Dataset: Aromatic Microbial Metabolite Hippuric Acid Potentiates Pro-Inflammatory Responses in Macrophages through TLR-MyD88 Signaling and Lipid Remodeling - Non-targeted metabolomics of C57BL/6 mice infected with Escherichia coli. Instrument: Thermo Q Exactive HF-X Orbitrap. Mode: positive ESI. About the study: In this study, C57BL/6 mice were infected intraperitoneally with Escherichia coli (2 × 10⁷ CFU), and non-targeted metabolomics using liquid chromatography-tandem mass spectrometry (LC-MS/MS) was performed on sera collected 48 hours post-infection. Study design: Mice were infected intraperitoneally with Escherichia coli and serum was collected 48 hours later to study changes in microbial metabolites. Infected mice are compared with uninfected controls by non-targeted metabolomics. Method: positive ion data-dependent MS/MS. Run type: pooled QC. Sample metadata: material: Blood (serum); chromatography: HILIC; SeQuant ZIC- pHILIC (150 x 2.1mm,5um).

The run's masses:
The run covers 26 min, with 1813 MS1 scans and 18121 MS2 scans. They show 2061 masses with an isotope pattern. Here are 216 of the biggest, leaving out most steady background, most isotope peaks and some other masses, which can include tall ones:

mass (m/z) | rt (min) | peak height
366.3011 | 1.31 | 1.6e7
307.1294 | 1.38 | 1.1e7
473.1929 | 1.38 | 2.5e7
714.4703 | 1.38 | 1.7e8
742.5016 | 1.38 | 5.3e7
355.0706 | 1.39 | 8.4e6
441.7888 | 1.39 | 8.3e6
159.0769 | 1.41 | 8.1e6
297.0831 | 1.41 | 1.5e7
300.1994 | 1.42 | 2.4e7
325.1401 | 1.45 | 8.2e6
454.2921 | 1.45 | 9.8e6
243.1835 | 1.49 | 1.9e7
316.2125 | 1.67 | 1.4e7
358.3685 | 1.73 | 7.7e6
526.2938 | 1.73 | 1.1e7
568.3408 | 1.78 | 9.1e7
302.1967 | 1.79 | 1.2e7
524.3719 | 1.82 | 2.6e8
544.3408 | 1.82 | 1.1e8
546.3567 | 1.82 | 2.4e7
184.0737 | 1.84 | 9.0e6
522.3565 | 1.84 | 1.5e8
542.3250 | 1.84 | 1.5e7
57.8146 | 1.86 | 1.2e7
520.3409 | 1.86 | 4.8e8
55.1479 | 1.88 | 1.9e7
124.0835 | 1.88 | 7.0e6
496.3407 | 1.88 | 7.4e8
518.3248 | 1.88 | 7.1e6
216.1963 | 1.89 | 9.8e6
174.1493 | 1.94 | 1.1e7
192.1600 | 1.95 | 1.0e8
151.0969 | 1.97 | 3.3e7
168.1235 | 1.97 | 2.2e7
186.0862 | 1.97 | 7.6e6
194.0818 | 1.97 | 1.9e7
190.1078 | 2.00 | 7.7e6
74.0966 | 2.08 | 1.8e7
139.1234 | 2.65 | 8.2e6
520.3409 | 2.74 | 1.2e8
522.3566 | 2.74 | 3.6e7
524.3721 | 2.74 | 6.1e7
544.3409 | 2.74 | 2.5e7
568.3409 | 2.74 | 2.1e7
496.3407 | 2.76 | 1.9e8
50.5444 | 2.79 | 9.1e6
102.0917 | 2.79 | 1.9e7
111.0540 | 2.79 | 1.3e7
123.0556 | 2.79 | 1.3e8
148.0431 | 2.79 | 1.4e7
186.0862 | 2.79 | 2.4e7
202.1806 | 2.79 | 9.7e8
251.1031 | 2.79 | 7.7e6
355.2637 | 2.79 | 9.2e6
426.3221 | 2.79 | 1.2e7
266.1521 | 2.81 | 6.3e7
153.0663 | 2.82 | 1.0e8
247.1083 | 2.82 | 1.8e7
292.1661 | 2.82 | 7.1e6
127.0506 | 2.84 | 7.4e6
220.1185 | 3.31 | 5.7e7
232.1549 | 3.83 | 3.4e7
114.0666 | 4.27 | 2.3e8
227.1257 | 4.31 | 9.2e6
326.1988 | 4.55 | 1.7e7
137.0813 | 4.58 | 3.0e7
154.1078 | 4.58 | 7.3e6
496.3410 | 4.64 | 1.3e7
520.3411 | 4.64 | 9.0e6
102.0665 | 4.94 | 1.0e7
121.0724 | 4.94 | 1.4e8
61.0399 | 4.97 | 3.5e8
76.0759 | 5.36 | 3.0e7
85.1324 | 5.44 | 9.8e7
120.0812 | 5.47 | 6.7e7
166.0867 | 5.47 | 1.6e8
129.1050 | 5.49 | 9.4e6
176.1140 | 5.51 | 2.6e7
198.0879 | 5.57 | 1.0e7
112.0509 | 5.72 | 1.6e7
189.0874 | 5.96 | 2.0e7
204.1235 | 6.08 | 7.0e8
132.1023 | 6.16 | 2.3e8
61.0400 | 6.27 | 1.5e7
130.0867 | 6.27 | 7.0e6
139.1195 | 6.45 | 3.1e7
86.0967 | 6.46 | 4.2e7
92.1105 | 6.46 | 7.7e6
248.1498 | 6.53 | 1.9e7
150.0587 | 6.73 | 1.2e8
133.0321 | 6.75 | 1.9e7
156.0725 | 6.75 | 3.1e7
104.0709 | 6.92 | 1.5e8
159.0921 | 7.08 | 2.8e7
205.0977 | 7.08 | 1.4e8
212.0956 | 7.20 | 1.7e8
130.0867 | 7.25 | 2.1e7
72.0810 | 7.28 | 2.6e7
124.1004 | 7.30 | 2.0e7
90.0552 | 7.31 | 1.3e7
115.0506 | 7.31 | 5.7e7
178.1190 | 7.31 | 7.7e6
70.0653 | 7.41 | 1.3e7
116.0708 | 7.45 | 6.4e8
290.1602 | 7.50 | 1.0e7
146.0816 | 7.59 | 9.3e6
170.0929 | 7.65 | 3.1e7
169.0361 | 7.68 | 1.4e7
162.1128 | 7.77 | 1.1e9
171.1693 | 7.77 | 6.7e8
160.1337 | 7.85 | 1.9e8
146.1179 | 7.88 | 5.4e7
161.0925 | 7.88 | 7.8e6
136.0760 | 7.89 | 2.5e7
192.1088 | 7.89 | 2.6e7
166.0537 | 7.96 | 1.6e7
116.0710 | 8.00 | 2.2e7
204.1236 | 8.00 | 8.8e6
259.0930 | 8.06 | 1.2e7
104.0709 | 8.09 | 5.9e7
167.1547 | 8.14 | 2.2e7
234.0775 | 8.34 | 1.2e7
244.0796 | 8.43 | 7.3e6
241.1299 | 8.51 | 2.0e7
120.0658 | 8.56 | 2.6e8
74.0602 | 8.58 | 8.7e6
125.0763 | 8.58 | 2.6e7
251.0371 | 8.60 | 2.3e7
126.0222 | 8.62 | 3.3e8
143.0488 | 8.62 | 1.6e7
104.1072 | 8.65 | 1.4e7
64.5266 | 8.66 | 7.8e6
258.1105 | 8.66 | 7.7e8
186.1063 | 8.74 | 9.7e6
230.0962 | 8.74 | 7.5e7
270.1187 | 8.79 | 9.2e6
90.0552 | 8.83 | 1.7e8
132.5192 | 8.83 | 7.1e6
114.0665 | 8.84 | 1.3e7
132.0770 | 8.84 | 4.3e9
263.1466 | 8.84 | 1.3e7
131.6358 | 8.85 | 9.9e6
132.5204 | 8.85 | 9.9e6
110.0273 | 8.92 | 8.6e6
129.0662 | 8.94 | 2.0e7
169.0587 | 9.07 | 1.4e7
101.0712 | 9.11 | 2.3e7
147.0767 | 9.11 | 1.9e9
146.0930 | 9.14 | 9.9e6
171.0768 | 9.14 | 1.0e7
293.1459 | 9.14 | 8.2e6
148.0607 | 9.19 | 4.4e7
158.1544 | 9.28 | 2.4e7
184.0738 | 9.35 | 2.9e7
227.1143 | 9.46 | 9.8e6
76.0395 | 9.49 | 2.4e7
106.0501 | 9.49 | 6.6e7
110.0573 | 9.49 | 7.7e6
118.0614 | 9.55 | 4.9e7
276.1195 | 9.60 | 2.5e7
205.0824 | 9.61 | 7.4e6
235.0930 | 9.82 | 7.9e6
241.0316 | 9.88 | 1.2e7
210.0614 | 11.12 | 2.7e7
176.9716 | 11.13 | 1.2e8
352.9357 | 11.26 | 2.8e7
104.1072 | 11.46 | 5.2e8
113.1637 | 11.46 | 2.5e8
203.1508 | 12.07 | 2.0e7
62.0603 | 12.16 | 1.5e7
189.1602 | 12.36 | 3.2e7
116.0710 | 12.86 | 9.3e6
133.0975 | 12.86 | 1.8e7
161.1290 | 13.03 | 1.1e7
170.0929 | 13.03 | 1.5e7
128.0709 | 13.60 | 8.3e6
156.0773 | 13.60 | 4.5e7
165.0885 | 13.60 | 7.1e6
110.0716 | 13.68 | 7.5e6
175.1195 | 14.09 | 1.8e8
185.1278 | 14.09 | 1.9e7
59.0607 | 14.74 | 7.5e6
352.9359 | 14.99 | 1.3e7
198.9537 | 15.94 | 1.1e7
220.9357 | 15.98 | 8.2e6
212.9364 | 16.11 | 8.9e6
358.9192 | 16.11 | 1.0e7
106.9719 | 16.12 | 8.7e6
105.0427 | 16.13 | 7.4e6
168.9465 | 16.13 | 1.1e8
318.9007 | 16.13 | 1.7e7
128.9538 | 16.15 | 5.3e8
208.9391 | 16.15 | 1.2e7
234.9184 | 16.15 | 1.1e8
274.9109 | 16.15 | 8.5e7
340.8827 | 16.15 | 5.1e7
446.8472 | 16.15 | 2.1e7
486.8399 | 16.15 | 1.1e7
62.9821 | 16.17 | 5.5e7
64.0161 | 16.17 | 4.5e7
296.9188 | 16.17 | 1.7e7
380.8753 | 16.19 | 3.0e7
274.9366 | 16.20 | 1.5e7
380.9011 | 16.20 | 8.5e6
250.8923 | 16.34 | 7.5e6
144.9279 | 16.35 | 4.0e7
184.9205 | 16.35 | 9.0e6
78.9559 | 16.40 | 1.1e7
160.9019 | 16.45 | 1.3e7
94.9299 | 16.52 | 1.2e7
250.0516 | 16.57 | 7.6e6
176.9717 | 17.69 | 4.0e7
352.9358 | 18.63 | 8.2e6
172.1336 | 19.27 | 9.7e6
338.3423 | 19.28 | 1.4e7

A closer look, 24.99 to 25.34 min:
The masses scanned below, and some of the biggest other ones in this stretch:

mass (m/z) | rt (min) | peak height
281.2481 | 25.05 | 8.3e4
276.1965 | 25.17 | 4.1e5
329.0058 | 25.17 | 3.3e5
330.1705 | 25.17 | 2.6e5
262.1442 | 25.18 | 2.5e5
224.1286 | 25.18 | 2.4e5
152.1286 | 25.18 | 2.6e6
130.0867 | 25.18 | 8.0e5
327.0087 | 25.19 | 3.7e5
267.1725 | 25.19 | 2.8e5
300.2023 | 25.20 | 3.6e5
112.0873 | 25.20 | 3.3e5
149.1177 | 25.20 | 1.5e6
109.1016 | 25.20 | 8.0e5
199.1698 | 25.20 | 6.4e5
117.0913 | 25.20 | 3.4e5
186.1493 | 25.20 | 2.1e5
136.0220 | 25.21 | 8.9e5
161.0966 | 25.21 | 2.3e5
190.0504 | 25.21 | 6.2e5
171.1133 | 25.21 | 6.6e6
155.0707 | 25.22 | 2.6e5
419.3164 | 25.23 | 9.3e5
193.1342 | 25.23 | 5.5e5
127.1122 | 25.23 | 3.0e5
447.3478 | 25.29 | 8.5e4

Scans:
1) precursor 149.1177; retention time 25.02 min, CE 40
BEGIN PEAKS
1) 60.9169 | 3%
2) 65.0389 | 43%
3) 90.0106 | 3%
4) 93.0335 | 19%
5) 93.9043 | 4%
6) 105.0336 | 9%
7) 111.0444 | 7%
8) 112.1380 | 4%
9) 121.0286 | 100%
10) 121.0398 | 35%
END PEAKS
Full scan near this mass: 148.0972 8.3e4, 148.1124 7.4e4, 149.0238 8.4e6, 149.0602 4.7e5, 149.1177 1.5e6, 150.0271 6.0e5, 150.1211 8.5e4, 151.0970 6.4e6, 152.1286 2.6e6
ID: Tentative composition C7H17O3+. The spectrum may be mixed.

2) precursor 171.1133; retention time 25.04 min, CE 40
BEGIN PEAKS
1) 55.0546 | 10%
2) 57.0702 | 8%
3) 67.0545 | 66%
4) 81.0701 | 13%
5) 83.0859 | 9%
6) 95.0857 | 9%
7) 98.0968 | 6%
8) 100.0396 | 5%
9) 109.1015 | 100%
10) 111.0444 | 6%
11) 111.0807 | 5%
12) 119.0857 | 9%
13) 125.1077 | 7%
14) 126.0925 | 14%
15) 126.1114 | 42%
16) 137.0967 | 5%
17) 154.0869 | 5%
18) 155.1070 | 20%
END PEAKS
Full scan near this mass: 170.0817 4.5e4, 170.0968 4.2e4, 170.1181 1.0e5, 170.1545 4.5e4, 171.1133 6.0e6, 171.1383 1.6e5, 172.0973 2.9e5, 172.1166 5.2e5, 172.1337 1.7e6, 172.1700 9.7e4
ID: The ion is C8H15N2O2+.

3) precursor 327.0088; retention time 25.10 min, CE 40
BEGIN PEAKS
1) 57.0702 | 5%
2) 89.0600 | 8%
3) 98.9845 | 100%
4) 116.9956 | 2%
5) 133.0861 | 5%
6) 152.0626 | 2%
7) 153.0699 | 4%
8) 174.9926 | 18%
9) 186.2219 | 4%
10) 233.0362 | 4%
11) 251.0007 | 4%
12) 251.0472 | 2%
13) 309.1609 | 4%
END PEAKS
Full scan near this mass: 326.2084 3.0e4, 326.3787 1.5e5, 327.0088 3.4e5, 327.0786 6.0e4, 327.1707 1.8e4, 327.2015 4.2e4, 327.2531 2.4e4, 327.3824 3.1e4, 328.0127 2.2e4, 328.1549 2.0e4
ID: Tentative composition C9H19Cl3O4P+. (p = 0.88).
Peak assignments:
  m/z 57.0702 C4H9+

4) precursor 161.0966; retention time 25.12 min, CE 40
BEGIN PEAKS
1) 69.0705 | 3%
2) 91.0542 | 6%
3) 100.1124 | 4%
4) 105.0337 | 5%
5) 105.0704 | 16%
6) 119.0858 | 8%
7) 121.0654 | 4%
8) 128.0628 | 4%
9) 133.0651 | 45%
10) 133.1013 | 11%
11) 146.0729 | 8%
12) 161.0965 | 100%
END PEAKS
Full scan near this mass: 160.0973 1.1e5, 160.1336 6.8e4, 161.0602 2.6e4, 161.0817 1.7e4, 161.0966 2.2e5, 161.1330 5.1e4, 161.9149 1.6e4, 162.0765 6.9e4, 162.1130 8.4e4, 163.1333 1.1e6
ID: The ion is C11H13O+. (p = 1.00).
Peak assignments:
  m/z 161.0965 C11H13O+ precursor
  m/z 146.0729 C10H10O+•
  m/z 133.1013 C10H13+ (loss of CO)
  m/z 133.0651 C9H9O+ (loss of C2H4)
  m/z 121.0654 C8H9O+ (loss of C3H4)
  m/z 119.0858 C9H11+ (loss of C2H2O)
  m/z 105.0704 C8H9+ (loss of C3H4O)
  m/z 105.0337 C7H5O+ (loss of C4H8)
  m/z 91.0542 C7H7+ (loss of C4H6O)
  m/z 69.0705 C5H9+ (loss of C6H4O)

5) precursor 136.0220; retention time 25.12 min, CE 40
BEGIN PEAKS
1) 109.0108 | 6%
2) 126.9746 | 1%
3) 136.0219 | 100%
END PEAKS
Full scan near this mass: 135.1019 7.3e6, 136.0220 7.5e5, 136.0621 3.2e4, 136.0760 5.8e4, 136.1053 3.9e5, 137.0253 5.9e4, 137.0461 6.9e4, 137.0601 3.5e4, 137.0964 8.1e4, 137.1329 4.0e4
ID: The ion is C7H6NS+. A better scan would help confirm this. (p = 0.90).
Peak assignments:
  m/z 136.0219 C7H6NS+ precursor
  m/z 109.0108 C6H5S+ (loss of HCN)

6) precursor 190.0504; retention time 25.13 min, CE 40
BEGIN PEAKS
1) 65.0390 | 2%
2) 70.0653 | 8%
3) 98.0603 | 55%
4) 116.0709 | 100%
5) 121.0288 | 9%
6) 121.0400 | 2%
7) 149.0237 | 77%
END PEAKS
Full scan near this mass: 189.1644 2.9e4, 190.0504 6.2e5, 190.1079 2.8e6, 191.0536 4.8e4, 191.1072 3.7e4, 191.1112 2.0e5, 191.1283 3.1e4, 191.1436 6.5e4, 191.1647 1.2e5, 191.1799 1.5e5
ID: Tentative composition C10H8NO3+. The spectrum may be mixed.

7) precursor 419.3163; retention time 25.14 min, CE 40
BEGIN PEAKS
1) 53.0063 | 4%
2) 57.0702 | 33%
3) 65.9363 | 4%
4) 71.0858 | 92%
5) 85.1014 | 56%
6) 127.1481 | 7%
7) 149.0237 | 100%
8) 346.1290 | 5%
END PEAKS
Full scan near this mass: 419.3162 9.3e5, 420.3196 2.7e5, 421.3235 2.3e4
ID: The ion is C26H43O4+. (p = 1.00).
Peak assignments:
  m/z 149.0237 C8H5O3+
  m/z 127.1481 C9H19+
  m/z 85.1014 C6H13+
  m/z 71.0858 C5H11+
  m/z 57.0702 C4H9+

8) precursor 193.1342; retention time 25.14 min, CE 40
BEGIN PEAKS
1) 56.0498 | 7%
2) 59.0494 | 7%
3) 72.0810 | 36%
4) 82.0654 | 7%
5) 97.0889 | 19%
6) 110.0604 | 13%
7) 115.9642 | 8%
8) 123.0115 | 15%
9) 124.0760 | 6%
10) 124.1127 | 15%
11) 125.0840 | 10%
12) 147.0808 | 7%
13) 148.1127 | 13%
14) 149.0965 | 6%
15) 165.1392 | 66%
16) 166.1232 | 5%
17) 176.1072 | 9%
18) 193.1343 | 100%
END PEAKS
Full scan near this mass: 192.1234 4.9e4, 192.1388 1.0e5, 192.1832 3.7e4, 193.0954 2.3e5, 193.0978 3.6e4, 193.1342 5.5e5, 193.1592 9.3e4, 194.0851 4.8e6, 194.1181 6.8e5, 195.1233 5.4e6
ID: The ion is C11H17N2O+. (p = 0.94).
Peak assignments:
  m/z 193.1343 C11H17N2O+ precursor
  m/z 176.1072 C11H14NO+ (loss of NH3)
  m/z 166.1232 C10H16NO+ (loss of HCN)
  m/z 165.1392 C10H17N2+ (loss of CO)
  m/z 149.0965 C10H13O+ (loss of CH4N2)
  m/z 148.1127 C10H14N+ (loss of CH3NO)
  m/z 147.0808 C10H11O+ (loss of CH6N2)
  m/z 124.1127 C8H14N+ (loss of C3H3NO)
  m/z 124.0760 C7H10NO+ (loss of C4H7N)
  m/z 110.0604 C6H8NO+ (loss of C5H9N)
  m/z 82.0654 C5H8N+ (loss of C6H9NO)
  m/z 72.0810 C4H10N+ (loss of C7H7NO)
  m/z 59.0494 C3H7O+ (loss of C8H10N2)
  m/z 56.0498 C3H6N+ (loss of C8H11NO)

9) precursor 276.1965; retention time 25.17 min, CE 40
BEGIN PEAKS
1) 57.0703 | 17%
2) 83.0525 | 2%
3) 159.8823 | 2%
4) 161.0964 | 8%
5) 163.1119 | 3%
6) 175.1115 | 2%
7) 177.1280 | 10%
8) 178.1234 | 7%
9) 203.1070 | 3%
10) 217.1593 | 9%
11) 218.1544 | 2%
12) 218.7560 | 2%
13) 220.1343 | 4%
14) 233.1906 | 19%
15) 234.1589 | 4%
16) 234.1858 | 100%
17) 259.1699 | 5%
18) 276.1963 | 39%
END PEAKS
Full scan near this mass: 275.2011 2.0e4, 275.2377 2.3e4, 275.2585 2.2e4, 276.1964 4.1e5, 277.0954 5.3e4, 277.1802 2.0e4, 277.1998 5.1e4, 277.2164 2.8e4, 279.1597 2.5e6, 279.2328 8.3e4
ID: The ion is C17H26NO2+. (p = 0.93).
Peak assignments:
  m/z 276.1963 C17H26NO2+ precursor
  m/z 259.1699 C17H23O2+ (loss of NH3)
  m/z 234.1858 C15H24NO+ (loss of C2H2O)
  m/z 233.1906 C16H25O+ (loss of HNCO)
  m/z 220.1343 C13H18NO2+ (loss of C4H8)
  m/z 217.1593 C15H21O+ (loss of C2H5NO)
  m/z 178.1234 C11H16NO+ (loss of C6H10O)
  m/z 177.1280 C12H17O+ (loss of C5H9NO)
  m/z 161.0964 C11H13O+ (loss of C6H13NO)
  m/z 57.0703 C4H9+

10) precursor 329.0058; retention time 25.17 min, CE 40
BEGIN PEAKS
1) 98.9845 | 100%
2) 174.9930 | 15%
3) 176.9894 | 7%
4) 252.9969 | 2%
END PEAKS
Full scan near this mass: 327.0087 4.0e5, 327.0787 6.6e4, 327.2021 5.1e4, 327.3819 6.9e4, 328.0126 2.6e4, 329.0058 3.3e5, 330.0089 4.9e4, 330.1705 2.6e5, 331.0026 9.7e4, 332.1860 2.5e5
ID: Tentative composition C9H19Cl3O4P+. The selected precursor is its M+2 isotope peak. (p = 0.86)

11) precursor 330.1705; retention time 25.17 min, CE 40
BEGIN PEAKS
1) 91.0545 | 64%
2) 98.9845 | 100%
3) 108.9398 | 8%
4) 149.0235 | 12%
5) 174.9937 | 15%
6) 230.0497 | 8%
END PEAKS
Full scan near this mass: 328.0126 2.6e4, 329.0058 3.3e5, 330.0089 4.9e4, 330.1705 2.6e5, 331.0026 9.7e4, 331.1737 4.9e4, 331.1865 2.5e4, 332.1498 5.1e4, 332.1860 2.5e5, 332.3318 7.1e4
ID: Tentative composition C19H24NO4+. Much of the strong signal is not assigned to this ion.

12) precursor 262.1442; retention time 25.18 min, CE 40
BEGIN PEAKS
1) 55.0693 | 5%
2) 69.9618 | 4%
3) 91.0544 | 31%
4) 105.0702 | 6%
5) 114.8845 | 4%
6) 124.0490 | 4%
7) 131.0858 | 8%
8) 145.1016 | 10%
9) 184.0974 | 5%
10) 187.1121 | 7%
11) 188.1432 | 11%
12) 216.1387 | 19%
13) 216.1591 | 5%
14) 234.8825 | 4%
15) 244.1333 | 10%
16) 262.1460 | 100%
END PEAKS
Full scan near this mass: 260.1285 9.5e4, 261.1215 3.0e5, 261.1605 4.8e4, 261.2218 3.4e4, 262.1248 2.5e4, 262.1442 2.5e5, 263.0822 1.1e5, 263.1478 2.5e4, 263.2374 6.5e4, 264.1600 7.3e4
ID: C15H20NO3+; most likely C15H19NO3 as [M+H]+. No structure assigned. (p = 0.90).
Peak assignments:
  m/z 262.1460 C15H20NO3+ precursor
  m/z 244.1333 C15H18NO2+ (loss of H2O)
  m/z 216.1387 C14H18NO+ (loss of CH2O2)
  m/z 188.1432 C13H18N+ (loss of C2H2O3)
  m/z 187.1121 C13H15O+ (loss of C2H5NO2)
  m/z 184.0974 C9H14NO3+ (loss of C6H6)
  m/z 145.1016 C11H13+ (loss of C4H7NO3)
  m/z 131.0858 C10H11+ (loss of C5H9NO3)
  m/z 105.0702 C8H9+ (loss of C7H11NO3)
  m/z 91.0544 C7H7+ (loss of C8H13NO3)

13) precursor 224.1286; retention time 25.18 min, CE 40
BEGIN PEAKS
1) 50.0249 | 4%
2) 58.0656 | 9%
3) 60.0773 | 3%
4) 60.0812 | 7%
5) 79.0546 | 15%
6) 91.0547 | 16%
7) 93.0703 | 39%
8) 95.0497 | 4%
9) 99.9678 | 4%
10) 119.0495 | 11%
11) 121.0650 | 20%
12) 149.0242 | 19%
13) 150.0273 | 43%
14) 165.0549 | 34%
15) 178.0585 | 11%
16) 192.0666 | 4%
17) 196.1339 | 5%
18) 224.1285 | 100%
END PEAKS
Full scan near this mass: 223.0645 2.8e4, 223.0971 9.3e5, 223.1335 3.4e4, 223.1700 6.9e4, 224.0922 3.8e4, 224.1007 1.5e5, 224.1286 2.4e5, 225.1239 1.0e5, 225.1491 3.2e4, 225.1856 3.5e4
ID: The ion is C12H18NO3+. (p = 1.00).
Ranked candidates for C12H18NO3 [M]+:
  tyrosine betaine, C[N+](C)(C)C(Cc1ccc(O)cc1)C(=O)O: 10%
  C[N+](C)(C)CC(OC(=O)O)c1ccccc1 (in silico): 5%
  not listed: 85%
Peak assignments:
  m/z 224.1285 C12H18NO3+ precursor
  m/z 196.1339 C11H18NO2+ (loss of CO)
  m/z 165.0549 C9H9O3+ (loss of C3H9N)
  m/z 121.0650 C8H9O+ (loss of C4H9NO2)
  m/z 119.0495 C8H7O+ (loss of C4H11NO2)
  m/z 95.0497 C6H7O+ (loss of C6H11NO2)
  m/z 93.0703 C7H9+ (loss of C5H9NO3)
  m/z 91.0547 C7H7+ (loss of C5H11NO3)
  m/z 79.0546 C6H7+ (loss of C6H11NO3)
  m/z 60.0812 C3H10N+ (loss of C9H8O3)
  m/z 58.0656 C3H8N+ (loss of C9H10O3)

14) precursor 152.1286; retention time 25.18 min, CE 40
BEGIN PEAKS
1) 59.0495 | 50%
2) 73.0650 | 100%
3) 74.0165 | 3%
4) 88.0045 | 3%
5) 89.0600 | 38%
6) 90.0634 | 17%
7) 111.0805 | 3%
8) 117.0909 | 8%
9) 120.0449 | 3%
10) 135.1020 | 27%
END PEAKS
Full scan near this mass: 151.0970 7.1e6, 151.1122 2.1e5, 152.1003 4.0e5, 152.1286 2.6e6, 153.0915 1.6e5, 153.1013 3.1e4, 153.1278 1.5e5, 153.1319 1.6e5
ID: C6H18NO3+; most likely C6H14O3 as [M+NH4]+. No structure assigned. (p = 0.96).
Ranked candidates for C6H14O3 [M+NH4]+:
  2-(2-Ethoxyethoxy)ethanol, CCOCCOCCO: 60%
  not listed: 40%
Peak assignments:
  m/z 135.1020 C6H15O3+ (loss of NH3)
  m/z 117.0909 C6H13O2+ (loss of H2O + NH3)
  m/z 89.0600 C4H9O2+
  m/z 73.0650 C4H9O+
  m/z 59.0495 C3H7O+

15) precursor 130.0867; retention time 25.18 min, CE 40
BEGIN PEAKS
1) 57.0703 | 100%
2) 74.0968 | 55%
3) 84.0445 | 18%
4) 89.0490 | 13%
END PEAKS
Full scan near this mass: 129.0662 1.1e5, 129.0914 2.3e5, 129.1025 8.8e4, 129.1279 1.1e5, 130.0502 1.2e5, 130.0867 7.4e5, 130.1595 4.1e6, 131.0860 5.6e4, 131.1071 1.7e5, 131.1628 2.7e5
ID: C6H12NO2+; most likely C6H11NO2 as [M+H]+. No structure assigned. (p = 0.95).
Ranked candidates for C6H11NO2 [M+H]+:
  Pipecolic acid, O=C(O)C1CCCCN1: 38%
  N-(2-methylpropyl)-2-oxoacetamide, CC(C)CNC(=O)C=O: 4%
  not listed: 58%
Peak assignments:
  m/z 84.0445 C4H6NO+ (loss of C2H6O)
  m/z 74.0968 C4H12N+ (loss of C2O2)
  m/z 57.0703 C4H9+ (loss of C2H3NO2)

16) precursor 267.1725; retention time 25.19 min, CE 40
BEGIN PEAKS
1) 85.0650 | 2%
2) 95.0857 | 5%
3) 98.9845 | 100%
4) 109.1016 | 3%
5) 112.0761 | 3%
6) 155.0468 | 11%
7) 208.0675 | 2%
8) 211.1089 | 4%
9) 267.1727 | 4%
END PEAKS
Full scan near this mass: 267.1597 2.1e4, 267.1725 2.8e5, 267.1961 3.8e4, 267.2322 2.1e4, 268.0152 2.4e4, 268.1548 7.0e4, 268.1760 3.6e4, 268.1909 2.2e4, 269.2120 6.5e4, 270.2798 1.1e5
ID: Tributyl phosphate, CCCCOP(=O)(OCCCC)OCCCC; C12H27O4P, [M+H]+. No standard was run. (p = 0.90). Class: Organic phosphoric acids and derivatives.
Ranked candidates for C12H27O4P [M+H]+:
  Tributyl phosphate, CCCCOP(=O)(OCCCC)OCCCC: 90%
  not listed: 10%
Peak assignments:
  m/z 267.1727 C12H28O4P+ precursor
  m/z 155.0468 C4H12O4P+ (loss of C8H16)
  m/z 98.9845 H4O4P+ (loss of C12H24)
  m/z 95.0857 C7H11+

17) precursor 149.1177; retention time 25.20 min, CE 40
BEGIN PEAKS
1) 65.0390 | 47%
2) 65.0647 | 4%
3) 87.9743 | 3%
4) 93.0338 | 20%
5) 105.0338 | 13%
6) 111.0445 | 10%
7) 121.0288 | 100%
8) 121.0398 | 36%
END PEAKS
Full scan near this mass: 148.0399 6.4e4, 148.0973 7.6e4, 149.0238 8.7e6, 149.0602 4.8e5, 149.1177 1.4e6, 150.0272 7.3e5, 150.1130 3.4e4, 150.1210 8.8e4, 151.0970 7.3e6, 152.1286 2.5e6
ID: Tentative composition C7H17O3+. The spectrum may be mixed.

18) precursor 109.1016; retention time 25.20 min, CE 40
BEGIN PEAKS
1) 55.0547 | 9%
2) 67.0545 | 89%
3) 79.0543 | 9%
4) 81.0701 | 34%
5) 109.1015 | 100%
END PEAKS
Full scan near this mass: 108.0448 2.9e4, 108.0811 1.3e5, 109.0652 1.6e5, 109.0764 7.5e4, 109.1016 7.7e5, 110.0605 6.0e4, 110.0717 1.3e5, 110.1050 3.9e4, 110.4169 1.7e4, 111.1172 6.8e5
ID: The ion is C8H13+. (p = 1.00).
Peak assignments:
  m/z 109.1015 C8H13+ precursor
  m/z 81.0701 C6H9+ (loss of C2H4)
  m/z 79.0543 C6H7+ (loss of C2H6)
  m/z 67.0545 C5H7+ (loss of C3H6)
  m/z 55.0547 C4H7+ (loss of C4H6)

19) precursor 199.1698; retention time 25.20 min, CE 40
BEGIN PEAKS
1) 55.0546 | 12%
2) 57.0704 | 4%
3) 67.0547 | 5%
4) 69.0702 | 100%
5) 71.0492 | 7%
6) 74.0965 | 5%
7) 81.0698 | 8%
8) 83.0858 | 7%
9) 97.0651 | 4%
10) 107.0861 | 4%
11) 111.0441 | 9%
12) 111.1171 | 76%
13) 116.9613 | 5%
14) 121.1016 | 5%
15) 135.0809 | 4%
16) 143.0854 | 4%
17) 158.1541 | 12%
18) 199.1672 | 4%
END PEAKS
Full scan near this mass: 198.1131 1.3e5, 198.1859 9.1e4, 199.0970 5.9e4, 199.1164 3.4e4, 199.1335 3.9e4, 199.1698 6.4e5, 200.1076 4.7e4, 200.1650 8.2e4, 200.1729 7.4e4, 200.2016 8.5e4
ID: C12H23O2+; most likely C12H22O2 as [M+H]+. No structure assigned. (p = 0.87).
Peak assignments:
  m/z 121.1016 C9H13+
  m/z 111.1171 C8H15+ (loss of C4H8O2)
  m/z 83.0858 C6H11+ (loss of C6H12O2)
  m/z 81.0698 C6H9+ (loss of C6H14O2)
  m/z 71.0492 C4H7O+ (loss of C8H16O)
  m/z 69.0702 C5H9+ (loss of C7H14O2)
  m/z 67.0547 C5H7+ (loss of C7H16O2)
  m/z 57.0704 C4H9+ (loss of C8H14O2)
  m/z 55.0546 C4H7+ (loss of C8H16O2)

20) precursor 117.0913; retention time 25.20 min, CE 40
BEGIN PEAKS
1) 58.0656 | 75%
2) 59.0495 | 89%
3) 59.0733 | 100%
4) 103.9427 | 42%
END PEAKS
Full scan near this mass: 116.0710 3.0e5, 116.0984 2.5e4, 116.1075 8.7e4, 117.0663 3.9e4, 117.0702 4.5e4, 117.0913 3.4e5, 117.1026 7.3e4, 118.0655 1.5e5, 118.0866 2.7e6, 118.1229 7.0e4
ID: The ion is C6H13O2+. May be an in-source fragment. Much of the strong signal is not assigned to this ion.

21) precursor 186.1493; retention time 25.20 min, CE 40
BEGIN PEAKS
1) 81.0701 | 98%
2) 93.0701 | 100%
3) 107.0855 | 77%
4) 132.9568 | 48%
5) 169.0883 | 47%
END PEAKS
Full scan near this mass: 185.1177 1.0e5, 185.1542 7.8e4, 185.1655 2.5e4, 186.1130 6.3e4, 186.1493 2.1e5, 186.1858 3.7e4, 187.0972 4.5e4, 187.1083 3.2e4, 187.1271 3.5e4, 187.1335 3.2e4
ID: The ion is C10H20NO2+. (p = 1.00).
Peak assignments:
  m/z 107.0855 C8H11+
  m/z 93.0701 C7H9+
  m/z 81.0701 C6H9+ (loss of C4H11NO2)

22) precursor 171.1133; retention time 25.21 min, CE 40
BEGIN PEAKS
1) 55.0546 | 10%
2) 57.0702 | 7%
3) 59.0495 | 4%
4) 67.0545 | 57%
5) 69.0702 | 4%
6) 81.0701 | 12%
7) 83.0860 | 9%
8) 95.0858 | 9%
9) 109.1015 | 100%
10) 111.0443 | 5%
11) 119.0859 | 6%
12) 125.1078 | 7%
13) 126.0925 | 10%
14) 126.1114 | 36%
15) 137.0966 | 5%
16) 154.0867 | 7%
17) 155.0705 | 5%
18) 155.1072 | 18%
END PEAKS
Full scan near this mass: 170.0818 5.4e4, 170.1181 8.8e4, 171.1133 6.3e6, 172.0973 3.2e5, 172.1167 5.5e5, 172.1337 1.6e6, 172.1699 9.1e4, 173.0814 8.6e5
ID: The ion is C8H15N2O2+.

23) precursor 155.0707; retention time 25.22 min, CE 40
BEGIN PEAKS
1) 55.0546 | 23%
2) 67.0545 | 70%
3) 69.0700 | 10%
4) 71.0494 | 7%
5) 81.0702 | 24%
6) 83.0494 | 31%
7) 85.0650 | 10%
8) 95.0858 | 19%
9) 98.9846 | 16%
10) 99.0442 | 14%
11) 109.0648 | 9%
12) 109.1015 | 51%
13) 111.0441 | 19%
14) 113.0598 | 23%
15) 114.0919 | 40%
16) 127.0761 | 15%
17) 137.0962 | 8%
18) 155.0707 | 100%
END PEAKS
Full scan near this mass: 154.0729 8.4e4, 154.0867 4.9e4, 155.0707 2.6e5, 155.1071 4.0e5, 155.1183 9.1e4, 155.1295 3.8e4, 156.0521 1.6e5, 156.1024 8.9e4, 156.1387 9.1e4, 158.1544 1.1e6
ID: The ion is C8H11O3+. May be an in-source fragment. (p = 0.99).
Peak assignments:
  m/z 155.0707 C8H11O3+ precursor
  m/z 127.0761 C7H11O2+ (loss of CO)
  m/z 113.0598 C6H9O2+ (loss of C2H2O)
  m/z 111.0441 C6H7O2+ (loss of C2H4O)
  m/z 109.0648 C7H9O+ (loss of CH2O2)
  m/z 99.0442 C5H7O2+ (loss of C3H4O)
  m/z 85.0650 C5H9O+ (loss of C3H2O2)
  m/z 83.0494 C5H7O+ (loss of C3H4O2)
  m/z 81.0702 C6H9+ (loss of C2H2O3)
  m/z 71.0494 C4H7O+ (loss of C4H4O2)
  m/z 69.0700 C5H9+ (loss of C3H2O3)
  m/z 67.0545 C5H7+ (loss of C3H4O3)
  m/z 55.0546 C4H7+ (loss of C4H4O3)

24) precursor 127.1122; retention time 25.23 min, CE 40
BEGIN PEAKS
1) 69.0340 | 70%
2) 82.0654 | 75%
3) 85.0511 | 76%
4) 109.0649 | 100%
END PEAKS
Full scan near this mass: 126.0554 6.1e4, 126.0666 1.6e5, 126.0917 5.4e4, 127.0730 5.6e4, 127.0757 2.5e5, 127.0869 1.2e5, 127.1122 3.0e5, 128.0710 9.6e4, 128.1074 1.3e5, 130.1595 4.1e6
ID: Tentative composition C8H15O+. The spectrum may be mixed.

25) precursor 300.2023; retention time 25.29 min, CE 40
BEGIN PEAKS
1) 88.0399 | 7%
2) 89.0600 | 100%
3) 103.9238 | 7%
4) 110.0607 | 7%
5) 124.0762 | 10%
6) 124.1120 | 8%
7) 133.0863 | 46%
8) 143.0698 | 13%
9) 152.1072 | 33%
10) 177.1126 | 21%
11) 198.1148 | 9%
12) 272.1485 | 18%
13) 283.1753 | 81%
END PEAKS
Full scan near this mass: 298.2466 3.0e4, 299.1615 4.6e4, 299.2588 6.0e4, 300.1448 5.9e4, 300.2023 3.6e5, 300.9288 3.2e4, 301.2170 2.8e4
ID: The ion is C12H30NO7+. (p = 0.99).
Peak assignments:
  m/z 283.1753 C12H27O7+ (loss of NH3)
  m/z 152.1072 C9H14NO+
  m/z 143.0698 C7H11O3+
  m/z 133.0863 C6H13O3+
  m/z 89.0600 C4H9O2+

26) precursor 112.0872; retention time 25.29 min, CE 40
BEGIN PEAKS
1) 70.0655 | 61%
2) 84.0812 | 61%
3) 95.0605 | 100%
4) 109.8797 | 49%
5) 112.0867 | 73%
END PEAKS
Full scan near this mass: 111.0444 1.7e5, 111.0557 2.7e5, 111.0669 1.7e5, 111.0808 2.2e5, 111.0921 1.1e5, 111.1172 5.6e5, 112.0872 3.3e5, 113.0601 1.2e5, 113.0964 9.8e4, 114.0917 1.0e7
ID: The ion is C5H10N3+. May be an in-source fragment. (p = 1.00).
Peak assignments:
  m/z 112.0867 C5H10N3+ precursor
  m/z 95.0605 C5H7N2+ (loss of NH3)
  m/z 70.0655 C4H8N+ (loss of CH2N2)

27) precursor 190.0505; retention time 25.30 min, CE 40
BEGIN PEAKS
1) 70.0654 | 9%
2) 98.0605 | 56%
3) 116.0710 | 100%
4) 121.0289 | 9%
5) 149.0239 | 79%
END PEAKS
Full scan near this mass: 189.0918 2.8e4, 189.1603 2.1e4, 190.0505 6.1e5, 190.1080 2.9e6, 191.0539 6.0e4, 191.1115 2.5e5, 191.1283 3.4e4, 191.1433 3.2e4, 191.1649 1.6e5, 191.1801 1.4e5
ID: Tentative composition C10H8NO3+. The spectrum may be mixed.

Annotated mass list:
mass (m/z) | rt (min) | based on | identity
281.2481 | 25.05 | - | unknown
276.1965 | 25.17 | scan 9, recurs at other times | C17H26NO2+ (perhaps background, or a peak's tail)
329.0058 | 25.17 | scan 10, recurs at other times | perhaps an isotope peak of C9H19Cl3O4P+ (perhaps background, or a peak's tail)
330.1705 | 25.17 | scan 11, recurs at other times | tentatively C19H24NO4+ (the spectrum may be mixed) (perhaps background, or a peak's tail)
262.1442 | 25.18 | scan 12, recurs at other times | probably C15H19NO3 [M+H]+ (perhaps background, or a peak's tail)
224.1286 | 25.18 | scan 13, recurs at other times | C12H18NO3+ (perhaps background, or a peak's tail)
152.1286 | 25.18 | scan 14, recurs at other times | probably C6H14O3 [M+NH4]+ (perhaps background, or a peak's tail)
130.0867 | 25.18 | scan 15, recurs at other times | probably C6H11NO2 [M+H]+ (perhaps background, or a peak's tail)
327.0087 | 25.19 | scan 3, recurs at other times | tentatively C9H19Cl3O4P+ (perhaps background, or a peak's tail)
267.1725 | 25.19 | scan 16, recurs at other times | Tributyl phosphate, C12H27O4P [M+H]+, usually a lab contaminant (perhaps background, or a peak's tail)
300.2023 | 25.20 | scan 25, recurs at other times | C12H30NO7+ (perhaps background, or a peak's tail)
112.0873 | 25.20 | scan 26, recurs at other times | C5H10N3+ (perhaps background, or a peak's tail)
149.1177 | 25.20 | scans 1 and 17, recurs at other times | tentatively C7H17O3+ (the spectrum may be mixed) (perhaps background, or a peak's tail)
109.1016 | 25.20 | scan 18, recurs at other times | C8H13+ (perhaps background, or a peak's tail)
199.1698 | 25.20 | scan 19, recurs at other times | probably C12H22O2 [M+H]+ (perhaps background, or a peak's tail)
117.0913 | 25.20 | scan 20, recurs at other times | probably C6H13O2+ (the spectrum may be mixed) (perhaps background, or a peak's tail)
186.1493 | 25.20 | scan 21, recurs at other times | C10H20NO2+ (perhaps background, or a peak's tail)
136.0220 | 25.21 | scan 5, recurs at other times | probably C7H6NS+ (perhaps background, or a peak's tail)
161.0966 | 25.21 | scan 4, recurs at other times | C11H13O+ (perhaps background, or a peak's tail)
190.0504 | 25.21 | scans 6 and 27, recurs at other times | tentatively C10H8NO3+ (the spectrum may be mixed) (perhaps background, or a peak's tail)
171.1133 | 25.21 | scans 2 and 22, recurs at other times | probably C8H15N2O2+ (perhaps background, or a peak's tail)
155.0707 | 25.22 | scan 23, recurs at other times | C8H11O3+ (perhaps background, or a peak's tail)
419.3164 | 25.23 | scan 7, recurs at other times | C26H43O4+ (perhaps background, or a peak's tail)
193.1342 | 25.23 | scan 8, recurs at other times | C11H17N2O+ (perhaps background, or a peak's tail)
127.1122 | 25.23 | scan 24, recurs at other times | tentatively C8H15O+ (the spectrum may be mixed) (perhaps background, or a peak's tail)
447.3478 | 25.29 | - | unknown